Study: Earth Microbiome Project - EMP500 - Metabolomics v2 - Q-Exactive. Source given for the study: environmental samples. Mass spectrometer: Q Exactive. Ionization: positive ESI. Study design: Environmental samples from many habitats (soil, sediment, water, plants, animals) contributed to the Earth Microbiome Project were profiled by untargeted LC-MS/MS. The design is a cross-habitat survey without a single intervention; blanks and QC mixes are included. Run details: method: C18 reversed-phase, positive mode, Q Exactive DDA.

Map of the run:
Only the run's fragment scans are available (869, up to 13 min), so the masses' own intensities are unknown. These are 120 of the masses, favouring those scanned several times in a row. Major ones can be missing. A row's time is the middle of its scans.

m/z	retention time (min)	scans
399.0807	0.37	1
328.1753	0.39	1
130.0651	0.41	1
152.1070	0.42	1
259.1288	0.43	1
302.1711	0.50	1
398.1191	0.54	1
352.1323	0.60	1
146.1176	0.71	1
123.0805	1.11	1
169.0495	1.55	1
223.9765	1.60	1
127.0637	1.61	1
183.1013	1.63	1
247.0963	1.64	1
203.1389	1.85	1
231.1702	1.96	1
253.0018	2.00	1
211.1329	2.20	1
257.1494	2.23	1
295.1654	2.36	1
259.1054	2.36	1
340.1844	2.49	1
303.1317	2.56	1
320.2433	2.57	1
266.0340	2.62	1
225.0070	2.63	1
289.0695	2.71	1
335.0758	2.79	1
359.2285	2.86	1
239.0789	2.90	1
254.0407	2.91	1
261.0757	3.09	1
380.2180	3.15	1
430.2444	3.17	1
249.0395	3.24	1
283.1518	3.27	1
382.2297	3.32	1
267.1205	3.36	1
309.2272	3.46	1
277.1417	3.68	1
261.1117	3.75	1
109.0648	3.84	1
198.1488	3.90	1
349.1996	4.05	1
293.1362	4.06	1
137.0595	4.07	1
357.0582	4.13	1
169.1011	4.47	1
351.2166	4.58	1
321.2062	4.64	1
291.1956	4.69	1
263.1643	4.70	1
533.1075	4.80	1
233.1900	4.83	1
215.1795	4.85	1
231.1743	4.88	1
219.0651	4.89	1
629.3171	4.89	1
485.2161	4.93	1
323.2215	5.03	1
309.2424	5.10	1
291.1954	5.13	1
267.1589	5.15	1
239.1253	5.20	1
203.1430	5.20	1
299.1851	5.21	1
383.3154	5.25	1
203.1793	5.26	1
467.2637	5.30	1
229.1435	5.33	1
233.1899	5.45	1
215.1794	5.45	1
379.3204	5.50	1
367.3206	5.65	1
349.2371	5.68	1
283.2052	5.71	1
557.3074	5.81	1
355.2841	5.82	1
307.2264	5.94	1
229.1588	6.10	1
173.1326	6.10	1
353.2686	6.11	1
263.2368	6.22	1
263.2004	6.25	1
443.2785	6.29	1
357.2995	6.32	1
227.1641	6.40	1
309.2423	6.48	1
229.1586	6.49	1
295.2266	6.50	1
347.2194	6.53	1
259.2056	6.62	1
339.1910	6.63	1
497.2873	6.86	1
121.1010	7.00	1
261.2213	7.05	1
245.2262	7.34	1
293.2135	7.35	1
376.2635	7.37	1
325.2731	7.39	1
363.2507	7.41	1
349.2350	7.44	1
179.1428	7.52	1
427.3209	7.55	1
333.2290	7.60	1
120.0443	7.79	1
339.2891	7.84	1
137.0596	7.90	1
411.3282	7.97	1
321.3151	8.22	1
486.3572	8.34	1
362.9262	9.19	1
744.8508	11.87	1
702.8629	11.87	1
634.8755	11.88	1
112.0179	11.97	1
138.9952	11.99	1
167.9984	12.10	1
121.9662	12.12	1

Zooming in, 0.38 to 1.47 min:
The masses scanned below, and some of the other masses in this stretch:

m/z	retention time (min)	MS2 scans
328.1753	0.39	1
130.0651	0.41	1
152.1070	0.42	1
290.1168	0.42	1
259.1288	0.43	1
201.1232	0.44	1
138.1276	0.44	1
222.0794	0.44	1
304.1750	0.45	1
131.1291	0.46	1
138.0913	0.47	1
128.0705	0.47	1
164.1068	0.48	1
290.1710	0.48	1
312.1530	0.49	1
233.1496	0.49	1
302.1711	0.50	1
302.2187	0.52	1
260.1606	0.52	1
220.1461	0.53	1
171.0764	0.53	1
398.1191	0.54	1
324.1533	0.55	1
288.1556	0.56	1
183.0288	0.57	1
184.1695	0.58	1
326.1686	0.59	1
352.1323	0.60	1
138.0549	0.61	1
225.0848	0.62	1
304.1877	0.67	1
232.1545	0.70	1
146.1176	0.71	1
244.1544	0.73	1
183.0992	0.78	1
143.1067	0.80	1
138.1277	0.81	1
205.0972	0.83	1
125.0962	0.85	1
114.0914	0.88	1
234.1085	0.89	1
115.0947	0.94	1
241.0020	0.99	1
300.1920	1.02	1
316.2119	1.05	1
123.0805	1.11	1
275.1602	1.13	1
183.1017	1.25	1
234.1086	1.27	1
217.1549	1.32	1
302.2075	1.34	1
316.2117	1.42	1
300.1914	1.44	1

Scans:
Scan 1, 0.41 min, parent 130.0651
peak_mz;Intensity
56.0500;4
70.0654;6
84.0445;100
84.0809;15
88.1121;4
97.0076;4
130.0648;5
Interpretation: Composition C9H8N+; not identified further. This ion alone may not settle the call. Some main peaks are unassigned, so the spectrum may be mixed.

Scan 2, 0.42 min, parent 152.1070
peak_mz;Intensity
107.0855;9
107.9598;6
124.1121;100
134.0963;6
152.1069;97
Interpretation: Composition C9H14NO+; not identified further. (p = 0.99).
Annotated peaks:
  m/z 107.0855 C8H11+ loss of CH3NO
  m/z 124.1121 C8H14N+ loss of CO
  m/z 134.0963 C9H12N+ loss of H2O
  m/z 152.1069 precursor

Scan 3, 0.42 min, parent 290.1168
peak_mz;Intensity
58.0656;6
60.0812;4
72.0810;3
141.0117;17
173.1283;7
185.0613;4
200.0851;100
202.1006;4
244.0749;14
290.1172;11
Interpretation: Tentative composition C11H20N3O4S+. This ion alone may not settle the call. (p = 0.89).
Annotated peaks:
  m/z 58.0656 C3H8N+
  m/z 141.0117 C5H5N2OS+
  m/z 173.1283 C8H17N2O2+
  m/z 200.0851 C8H14N3OS+ loss of C3H6O3
  m/z 202.1006 C8H16N3OS+ loss of C3H4O3
  m/z 244.0749 C9H14N3O3S+ loss of C2H6O
  m/z 290.1172 precursor

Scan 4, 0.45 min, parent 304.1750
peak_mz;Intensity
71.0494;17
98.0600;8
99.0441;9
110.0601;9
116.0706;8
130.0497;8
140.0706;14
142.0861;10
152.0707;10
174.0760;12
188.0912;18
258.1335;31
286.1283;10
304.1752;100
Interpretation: Mass differences fit C2H6O to 258.1335. Ranked ion formulas (unconfirmed): C14H26NO6+, score 0.53. Under C14H26NO6+: fragment formulas: 258.1335 C12H20NO5+, 188.0912 C8H14NO4+, 174.0760 C7H12NO4+, 152.0707 C8H10NO2+, 99.0441 C5H7O2+, 71.0494 C4H7O+. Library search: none.

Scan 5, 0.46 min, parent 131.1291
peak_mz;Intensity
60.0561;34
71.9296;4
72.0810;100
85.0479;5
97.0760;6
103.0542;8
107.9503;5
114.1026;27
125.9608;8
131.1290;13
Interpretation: Likely Agmatine, N=C(N)NCCCCN (C5H14N4, [M+H]+). (p = 0.71). Likely class: Organonitrogen compounds. A better scan would help confirm this.
Possible structures for C5H14N4 [M+H]+ (probability):
  Agmatine, N=C(N)NCCCCN: 0.71
  2-(3-aminobutyl)guanidine, CC(N)CCN=C(N)N: 0.03
  none of these: 0.26
Annotated peaks:
  m/z 72.0810 C4H10N+ (*CCCCN)
  m/z 114.1026 C5H12N3+ loss of NH3
  m/z 131.1290 precursor

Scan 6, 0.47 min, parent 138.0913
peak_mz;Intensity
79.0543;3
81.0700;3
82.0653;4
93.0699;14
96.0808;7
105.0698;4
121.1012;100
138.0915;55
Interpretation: Composition C8H12NO+; not identified further.

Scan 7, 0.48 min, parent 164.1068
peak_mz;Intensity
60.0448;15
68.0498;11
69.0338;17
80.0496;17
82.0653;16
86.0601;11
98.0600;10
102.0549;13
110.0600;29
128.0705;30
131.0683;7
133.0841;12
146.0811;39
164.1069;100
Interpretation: Composition C10H14NO+; not identified further. A better scan would help confirm this. (p = 0.97).
Annotated peaks:
  m/z 60.0448 C2H6NO+
  m/z 68.0498 C4H6N+ loss of C6H8O
  m/z 69.0338 C4H5O+ loss of C6H9N
  m/z 80.0496 C5H6N+ loss of C5H8O
  m/z 82.0653 C5H8N+ loss of C5H6O
  m/z 86.0601 C4H8NO+ loss of C6H6
  m/z 98.0600 C5H8NO+ loss of C5H6
  m/z 110.0600 C6H8NO+ loss of C4H6
  m/z 164.1069 precursor

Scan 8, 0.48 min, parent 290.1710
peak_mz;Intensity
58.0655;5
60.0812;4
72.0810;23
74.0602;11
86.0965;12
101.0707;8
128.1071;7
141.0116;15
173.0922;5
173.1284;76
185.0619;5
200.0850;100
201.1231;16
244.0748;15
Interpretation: C12H24N3O5+; most likely C12H23N3O5 as [M+H]+. No structure assigned. (p = 0.87).
Annotated peaks:
  m/z 58.0655 C3H8N+
  m/z 60.0812 C3H10N+
  m/z 72.0810 C4H10N+
  m/z 74.0602 C3H8NO+
  m/z 86.0965 C5H12N+
  m/z 101.0707 C4H9N2O+
  m/z 128.1071 C7H14NO+
  m/z 173.0922 C7H13N2O3+
  m/z 173.1284 C8H17N2O2+
  m/z 201.1231 C9H17N2O3+ loss of C3H7NO2

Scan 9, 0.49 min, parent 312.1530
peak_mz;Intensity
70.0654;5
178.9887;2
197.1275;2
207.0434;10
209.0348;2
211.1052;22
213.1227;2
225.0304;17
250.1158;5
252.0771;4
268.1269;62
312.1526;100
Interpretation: Appears at about the same time as scan 8, and the two masses fit one molecule, C12H23N3O5, as [M+H]+ there and [M+Na]+ here. So this ion is probably C12H23N3NaO5+.
Annotated peaks:
  m/z 70.0654 C4H8N+
  m/z 211.1052 C8H16N2NaO3+
  m/z 250.1158 C10H17N3NaO3+ loss of C2H6O2
  m/z 268.1269 C10H19N3NaO4+ loss of C2H4O
  m/z 312.1526 precursor

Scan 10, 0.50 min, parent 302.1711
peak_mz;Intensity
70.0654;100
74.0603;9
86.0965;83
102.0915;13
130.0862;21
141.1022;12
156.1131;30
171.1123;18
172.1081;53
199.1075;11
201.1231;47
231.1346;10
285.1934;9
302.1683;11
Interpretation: [M+H]+ of C13H23N3O5; a weak lead is Ser-Pro-Val, CC(C)C(NC(=O)C1CCCN1C(=O)C(N)CO)C(=O)O or something close to it. A better scan would help confirm this. (p = 0.65).
Annotated peaks:
  m/z 70.0654 C4H8N+
  m/z 74.0603 C3H8NO+
  m/z 86.0965 C5H12N+
  m/z 102.0915 C5H12NO+
  m/z 130.0862 C6H12NO2+
  m/z 141.1022 C7H13N2O+
  m/z 156.1131 C7H14N3O+
  m/z 171.1123 C8H15N2O2+
  m/z 172.1081 C7H14N3O2+
  m/z 199.1075 C9H15N2O3+
  m/z 201.1231 C9H17N2O3+
  m/z 231.1346 C10H19N2O4+ loss of C3H5NO
  m/z 302.1683 precursor

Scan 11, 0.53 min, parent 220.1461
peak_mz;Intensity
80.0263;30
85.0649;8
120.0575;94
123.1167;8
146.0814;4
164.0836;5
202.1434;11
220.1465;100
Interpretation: C11H23ClNO+; most likely C11H22ClNO as [M+H]+. No structure assigned. (p = 0.79). Likely class: Piperidines.
Possible structures for C11H22ClNO [M+H]+ (probability):
  CC1(C)CC(O)CC(C)(C)N1CCCl (in silico): 0.18
  none of these: 0.82
Annotated peaks:
  m/z 80.0263 C2H7ClN+
  m/z 85.0649 C5H9O+
  m/z 120.0575 C5H11ClN+
  m/z 123.1167 C9H15+
  m/z 164.0836 C7H15ClNO+ loss of C4H8
  m/z 220.1465 precursor

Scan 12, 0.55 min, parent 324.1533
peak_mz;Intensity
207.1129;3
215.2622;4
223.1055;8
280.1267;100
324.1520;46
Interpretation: Appears at about the same time as scan 10, and together they fit one molecule, C13H23N3O5, as [M+H]+ there and [M+Na]+ here. That would make the ion C13H23N3NaO5+.
Annotated peaks:
  m/z 223.1055 C9H16N2NaO3+
  m/z 280.1267 C11H19N3NaO4+ loss of C2H4O
  m/z 324.1520 precursor

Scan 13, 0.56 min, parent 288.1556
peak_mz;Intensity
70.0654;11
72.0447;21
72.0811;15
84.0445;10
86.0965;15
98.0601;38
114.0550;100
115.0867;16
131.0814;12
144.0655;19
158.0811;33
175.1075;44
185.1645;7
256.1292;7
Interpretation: Tentative composition C12H22N3O5+. (p = 0.65).
Possible structures for C12H21N3O5 [M+H]+ (probability):
  N-Acetyl-ala-ala-ala-methylester, COC(=O)C(C)NC(=O)C(C)NC(=O)C(C)NC(C)=O: 0.39
  none of these: 0.61
Annotated peaks:
  m/z 70.0654 C4H8N+
  m/z 72.0447 C3H6NO+
  m/z 72.0811 C4H10N+
  m/z 84.0445 C4H6NO+
  m/z 86.0965 C5H12N+
  m/z 98.0601 C5H8NO+
  m/z 114.0550 C5H8NO2+
  m/z 115.0867 C5H11N2O+
  m/z 131.0814 C5H11N2O2+
  m/z 144.0655 C6H10NO3+
  m/z 158.0811 C7H12NO3+
  m/z 175.1075 C7H15N2O3+
  m/z 185.1645 C10H21N2O+
  m/z 256.1292 C11H18N3O4+ loss of CH4O

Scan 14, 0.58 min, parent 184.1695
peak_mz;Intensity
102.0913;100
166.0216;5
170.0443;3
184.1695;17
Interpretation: Tentative composition C11H22NO+. (p = 0.76).
Annotated peaks:
  m/z 102.0913 C5H12NO+ loss of C6H10
  m/z 184.1695 precursor

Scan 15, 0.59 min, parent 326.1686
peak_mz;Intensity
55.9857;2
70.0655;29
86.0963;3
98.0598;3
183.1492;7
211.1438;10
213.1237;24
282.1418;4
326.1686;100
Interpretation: [M+Na]+ of C13H25N3O5; a weak lead is Ile-Thr-Ala, CCC(C)C(N)C(=O)NC(C(=O)NC(C)C(=O)O)C(C)O or something close to it. (p = 0.52). Likely class: Polypeptides. This ion alone may not settle the call.
Annotated peaks:
  m/z 70.0655 C4H8N+
  m/z 86.0963 C5H12N+
  m/z 98.0598 C5H8NO+
  m/z 183.1492 C10H19N2O+
  m/z 211.1438 C11H19N2O2+
  m/z 213.1237 C10H17N2O3+
  m/z 282.1418 C11H21N3NaO4+ loss of C2H4O
  m/z 326.1686 precursor

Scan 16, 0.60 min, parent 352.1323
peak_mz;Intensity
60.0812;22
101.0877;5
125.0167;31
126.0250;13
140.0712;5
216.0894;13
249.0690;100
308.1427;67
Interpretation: Tentative composition C16H22N3O4S+. (p = 0.59).
Annotated peaks:
  m/z 60.0812 C3H10N+
  m/z 125.0167 C5H5N2S+
  m/z 126.0250 C5H6N2S+•
  m/z 140.0712 C7H10NO2+
  m/z 216.0894 C12H12N2O2+•
  m/z 249.0690 C12H13N2O2S+
  m/z 308.1427 C15H22N3O2S+ loss of CO2

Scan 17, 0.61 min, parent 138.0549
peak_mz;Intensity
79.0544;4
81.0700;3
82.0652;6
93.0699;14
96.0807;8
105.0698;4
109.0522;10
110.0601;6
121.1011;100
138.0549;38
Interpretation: Composition C7H8NO2+; not identified further.

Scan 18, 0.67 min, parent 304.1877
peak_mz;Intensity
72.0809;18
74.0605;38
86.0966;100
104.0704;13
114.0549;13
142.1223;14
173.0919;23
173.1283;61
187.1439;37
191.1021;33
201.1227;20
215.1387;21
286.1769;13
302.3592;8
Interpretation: Appears at about the same time as scan 15, and the two masses fit one molecule, C13H25N3O5, as [M+Na]+ there and [M+H]+ here. The ion is then C13H26N3O5+.
Possible structures for C13H25N3O5 [M+H]+ (probability):
  Ser-Val-Val, CC(C)C(NC(=O)C(NC(=O)C(N)CO)C(C)C)C(=O)O: 0.23
  none of these: 0.77
Annotated peaks:
  m/z 72.0809 C4H10N+
  m/z 74.0605 C3H8NO+
  m/z 86.0966 C5H12N+
  m/z 104.0704 C4H10NO2+
  m/z 114.0549 C5H8NO2+
  m/z 142.1223 C8H16NO+
  m/z 173.0919 C7H13N2O3+
  m/z 173.1283 C8H17N2O2+
  m/z 187.1439 C9H19N2O2+
  m/z 191.1021 C7H15N2O4+
  m/z 201.1227 C9H17N2O3+
  m/z 215.1387 C10H19N2O3+ loss of C3H7NO2
  m/z 286.1769 C13H24N3O4+ loss of H2O

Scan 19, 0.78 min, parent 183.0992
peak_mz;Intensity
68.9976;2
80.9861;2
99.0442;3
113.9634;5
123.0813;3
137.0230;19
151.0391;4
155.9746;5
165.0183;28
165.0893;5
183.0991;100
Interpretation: Likely inorganic or metal-containing ion. A better scan would help confirm this. (p = 0.78)

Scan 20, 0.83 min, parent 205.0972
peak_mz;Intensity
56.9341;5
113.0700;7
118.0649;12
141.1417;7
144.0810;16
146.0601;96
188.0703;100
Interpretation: Likely Tryptophan, NC(Cc1c[nH]c2ccccc12)C(=O)O (C11H12N2O2, [M+H]+). (p = 0.82). Likely class: Indoles and derivatives.
Possible structures for C11H12N2O2 [M+H]+ (probability):
  Tryptophan, NC(Cc1c[nH]c2ccccc12)C(=O)O: 0.82
  none of these: 0.18
Annotated peaks:
  m/z 113.0700 C5H9N2O+ loss of C6H4O
  m/z 118.0649 C8H8N+ (*c1c[nH]c2ccccc12)
  m/z 144.0810 C10H10N+ loss of CH3NO2
  m/z 146.0601 C9H8NO+ loss of C2H5NO
  m/z 188.0703 C11H10NO2+ loss of NH3

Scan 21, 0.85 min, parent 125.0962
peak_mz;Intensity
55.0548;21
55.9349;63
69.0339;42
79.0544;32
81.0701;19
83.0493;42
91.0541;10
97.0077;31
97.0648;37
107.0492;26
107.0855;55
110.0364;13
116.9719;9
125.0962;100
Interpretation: C8H13O+; most likely C8H12O as [M+H]+. No structure assigned. (p = 0.72).
Possible structures for C8H12O [M+H]+ (probability):
  3,6-dimethylcyclohex-3-en-1-one, CC1=CCC(C)C(=O)C1: 0.04
  4,5-dimethylcyclohex-3-en-1-one, CC1=CCC(=O)CC1C: 0.04
  3,5-Dimethyl-2-cyclohexen-1-one, CC1=CC(=O)CC(C)C1: 0.03
  none of these: 0.89
Annotated peaks:
  m/z 55.0548 C4H7+ loss of C4H6O
  m/z 69.0339 C4H5O+ loss of C4H8
  m/z 79.0544 C6H7+ loss of C2H6O
  m/z 81.0701 C6H9+ loss of C2H4O
  m/z 83.0493 C5H7O+ loss of C3H6
  m/z 91.0541 C7H7+
  m/z 97.0648 C6H9O+ loss of C2H4
  m/z 107.0855 C8H11+ loss of H2O
  m/z 125.0962 precursor

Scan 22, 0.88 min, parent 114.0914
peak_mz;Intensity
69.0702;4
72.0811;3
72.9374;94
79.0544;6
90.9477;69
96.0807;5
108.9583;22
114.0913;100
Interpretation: Tentative composition C6H12NO+. Some main peaks are unassigned, so the spectrum may be mixed.

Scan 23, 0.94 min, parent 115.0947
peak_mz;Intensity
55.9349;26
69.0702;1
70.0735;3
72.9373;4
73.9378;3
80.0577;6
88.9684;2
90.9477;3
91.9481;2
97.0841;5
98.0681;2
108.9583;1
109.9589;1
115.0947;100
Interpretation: Tentative composition C6H12NO+. The selected precursor is its M+1 isotope peak.

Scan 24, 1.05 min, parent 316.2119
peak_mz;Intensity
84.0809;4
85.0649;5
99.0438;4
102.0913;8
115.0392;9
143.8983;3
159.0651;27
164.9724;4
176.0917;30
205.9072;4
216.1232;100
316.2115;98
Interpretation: [M+H]+ of C16H29NO5; best candidate, uncertain: COC(=O)CCC(=O)OCCN1C(C)(C)CC(O)CC1(C)C. (p = 0.65).
Possible structures for C16H29NO5 [M+H]+ (probability):
  COC(=O)CCC(=O)OCCN1C(C)(C)CC(O)CC1(C)C: 0.65
  C=C(CC(=O)OC)OOCCN1C(C)(C)CC(O)CC1(C)C: 0.06
  COC(=O)CCC(=O)OCCN1C(C)(C)CCC(O)C1(C)C: 0.03
  none of these: 0.26
Annotated peaks:
  m/z 84.0809 C5H10N+
  m/z 85.0649 C5H9O+
  m/z 102.0913 C5H12NO+
  m/z 115.0392 C5H7O3+
  m/z 159.0651 C7H11O4+
  m/z 176.0917 C7H14NO4+
  m/z 216.1232 C10H18NO4+
  m/z 316.2115 precursor

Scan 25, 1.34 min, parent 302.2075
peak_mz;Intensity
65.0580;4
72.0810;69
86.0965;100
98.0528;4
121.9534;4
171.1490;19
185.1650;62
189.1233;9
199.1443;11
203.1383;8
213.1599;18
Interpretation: [M+H]+ of C14H27N3O4; a weak lead is Ile-Val-Ala, CCC(C)C(N)C(=O)NC(C(=O)NC(C)C(=O)O)C(C)C or something close to it. (p = 0.51).
Possible structures for C14H27N3O4 [M+H]+ (probability):
  Ile-Val-Ala, CCC(C)C(N)C(=O)NC(C(=O)NC(C)C(=O)O)C(C)C: 0.24
  Val-Ile-Ala, CCC(C)C(NC(=O)C(N)C(C)C)C(=O)NC(C)C(=O)O: 0.04
  Leu-Val-Ala, CC(C)CC(N)C(=O)NC(C(=O)NC(C)C(=O)O)C(C)C: 0.03
  none of these: 0.69
Annotated peaks:
  m/z 72.0810 C4H10N+
  m/z 86.0965 C5H12N+
  m/z 171.1490 C9H19N2O+
  m/z 185.1650 C10H21N2O+
  m/z 189.1233 C8H17N2O3+
  m/z 199.1443 C10H19N2O2+
  m/z 203.1383 C9H19N2O3+ loss of C5H9NO
  m/z 213.1599 C11H21N2O2+ loss of C3H7NO2

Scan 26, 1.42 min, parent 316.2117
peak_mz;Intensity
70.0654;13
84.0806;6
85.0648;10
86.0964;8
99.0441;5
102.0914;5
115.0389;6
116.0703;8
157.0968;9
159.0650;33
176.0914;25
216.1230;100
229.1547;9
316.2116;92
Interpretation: [M+H]+ of C16H29NO5; best candidate, uncertain: COC(=O)CCC(=O)OCCN1C(C)(C)CC(O)CC1(C)C. (p = 0.63).
Possible structures for C16H29NO5 [M+H]+ (probability):
  COC(=O)CCC(=O)OCCN1C(C)(C)CC(O)CC1(C)C: 0.63
  C=C(CC(=O)OC)OOCCN1C(C)(C)CC(O)CC1(C)C: 0.06
  COC(=O)CCC(=O)OCCN1C(C)(C)CCC(O)C1(C)C: 0.03
  none of these: 0.28
Annotated peaks:
  m/z 70.0654 C4H8N+
  m/z 84.0806 C5H10N+
  m/z 85.0648 C5H9O+
  m/z 86.0964 C5H12N+
  m/z 99.0441 C5H7O2+
  m/z 102.0914 C5H12NO+
  m/z 115.0389 C5H7O3+
  m/z 116.0703 C5H10NO2+
  m/z 159.0650 C7H11O4+
  m/z 176.0914 C7H14NO4+
  m/z 216.1230 C10H18NO4+
  m/z 316.2116 precursor

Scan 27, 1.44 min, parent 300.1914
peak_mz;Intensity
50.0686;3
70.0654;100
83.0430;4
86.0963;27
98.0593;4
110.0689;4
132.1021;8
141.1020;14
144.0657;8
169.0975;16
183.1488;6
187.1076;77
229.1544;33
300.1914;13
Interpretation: [M+H]+ of C14H25N3O4; a weak lead is Ala-Pro-Ile, CCC(C)C(NC(=O)C1CCCN1C(=O)C(C)N)C(=O)O or something close to it. (p = 0.51).
Annotated peaks:
  m/z 70.0654 C4H8N+
  m/z 86.0963 C5H12N+
  m/z 98.0593 C5H8NO+
  m/z 132.1021 C6H14NO2+
  m/z 141.1020 C7H13N2O+
  m/z 144.0657 C6H10NO3+
  m/z 169.0975 C8H13N2O2+
  m/z 183.1488 C10H19N2O+
  m/z 187.1076 C8H15N2O3+
  m/z 229.1544 C11H21N2O3+ loss of C3H5NO
  m/z 300.1914 precursor

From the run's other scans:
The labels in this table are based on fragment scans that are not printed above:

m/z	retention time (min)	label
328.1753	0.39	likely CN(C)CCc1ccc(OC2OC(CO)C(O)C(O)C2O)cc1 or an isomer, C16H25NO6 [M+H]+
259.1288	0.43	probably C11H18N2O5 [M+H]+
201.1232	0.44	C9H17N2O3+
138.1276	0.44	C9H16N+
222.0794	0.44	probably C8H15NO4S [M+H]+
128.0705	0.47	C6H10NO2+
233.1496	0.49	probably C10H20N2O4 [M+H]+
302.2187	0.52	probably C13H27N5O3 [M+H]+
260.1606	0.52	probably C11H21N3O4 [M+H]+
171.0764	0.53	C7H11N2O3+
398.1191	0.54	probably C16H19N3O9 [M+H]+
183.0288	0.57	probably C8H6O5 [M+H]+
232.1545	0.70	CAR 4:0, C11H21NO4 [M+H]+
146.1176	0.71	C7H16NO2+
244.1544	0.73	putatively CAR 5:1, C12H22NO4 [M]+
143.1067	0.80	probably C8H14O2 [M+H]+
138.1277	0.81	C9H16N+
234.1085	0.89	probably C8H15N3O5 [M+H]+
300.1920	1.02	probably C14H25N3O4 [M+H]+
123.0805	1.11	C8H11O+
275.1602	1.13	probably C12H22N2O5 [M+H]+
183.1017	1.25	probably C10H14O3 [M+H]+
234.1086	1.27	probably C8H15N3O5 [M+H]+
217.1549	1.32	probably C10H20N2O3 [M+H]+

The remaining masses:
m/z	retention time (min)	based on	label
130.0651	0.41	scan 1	probably C9H8N+ (the spectrum may be mixed)
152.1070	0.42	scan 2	C9H14NO+
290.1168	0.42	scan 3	tentatively C11H20N3O4S+
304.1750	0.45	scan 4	unknown
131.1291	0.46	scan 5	likely Agmatine, C5H14N4 [M+H]+
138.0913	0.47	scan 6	probably C8H12NO+
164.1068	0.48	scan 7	probably C10H14NO+
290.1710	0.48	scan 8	probably C12H23N3O5 [M+H]+
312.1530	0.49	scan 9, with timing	probably [M+Na]+ of the molecule that gives 290.1710 (C12H23N3O5)
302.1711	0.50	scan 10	tentatively Ser-Pro-Val or an isomer, C13H23N3O5 [M+H]+
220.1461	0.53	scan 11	probably C11H22ClNO [M+H]+
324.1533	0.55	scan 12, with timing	probably [M+Na]+ of the molecule that gives 302.1711 (tentatively Ser-Pro-Val or an isomer)
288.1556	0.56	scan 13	tentatively C12H22N3O5+
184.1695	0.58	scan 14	tentatively C11H22NO+
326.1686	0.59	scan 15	tentatively Ile-Thr-Ala or an isomer, C13H25N3O5 [M+Na]+
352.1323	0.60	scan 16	tentatively C16H22N3O4S+
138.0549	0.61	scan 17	probably C7H8NO2+
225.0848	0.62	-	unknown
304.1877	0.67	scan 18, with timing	probably [M+H]+ of the molecule that gives 326.1686 (tentatively Ile-Thr-Ala or an isomer)
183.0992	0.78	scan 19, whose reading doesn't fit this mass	unknown
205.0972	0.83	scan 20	likely Tryptophan, C11H12N2O2 [M+H]+
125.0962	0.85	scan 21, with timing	probably [M+H-H2O]+ of the molecule that gives 143.1067 (C8H14O2)
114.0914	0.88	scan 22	tentatively C6H12NO+ (the spectrum may be mixed)
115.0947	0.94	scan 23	perhaps an isotope peak of C6H12NO+
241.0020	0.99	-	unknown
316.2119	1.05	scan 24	tentatively COC(=O)CCC(=O)OCCN1C(C)(C)CC(O)CC1(C)C, C16H29NO5 [M+H]+, usually a lab contaminant
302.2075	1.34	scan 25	tentatively Ile-Val-Ala or an isomer, C14H27N3O4 [M+H]+
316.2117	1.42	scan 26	tentatively COC(=O)CCC(=O)OCCN1C(C)(C)CC(O)CC1(C)C, C16H29NO5 [M+H]+, usually a lab contaminant
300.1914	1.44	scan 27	tentatively Ala-Pro-Ile or an isomer, C14H25N3O4 [M+H]+

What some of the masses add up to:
- At 0.48 min, 2 masses probably come from one molecule, C12H23N3O5: 290.1710 [M+H]+ and 312.1530 [M+Na]+.
- At 0.50 min, 2 masses probably come from one molecule, tentatively Ser-Pro-Val or an isomer (C13H23N3O5): 302.1711 [M+H]+ and 324.1533 [M+Na]+.
- At 0.59 min, 2 masses probably come from one molecule, tentatively Ile-Thr-Ala or an isomer (C13H25N3O5): 326.1686 [M+Na]+ and 304.1877 [M+H]+.
- At 0.80 min, 2 masses probably come from one molecule, C8H14O2: 143.1067 [M+H]+ and 125.0962 [M+H-H2O]+.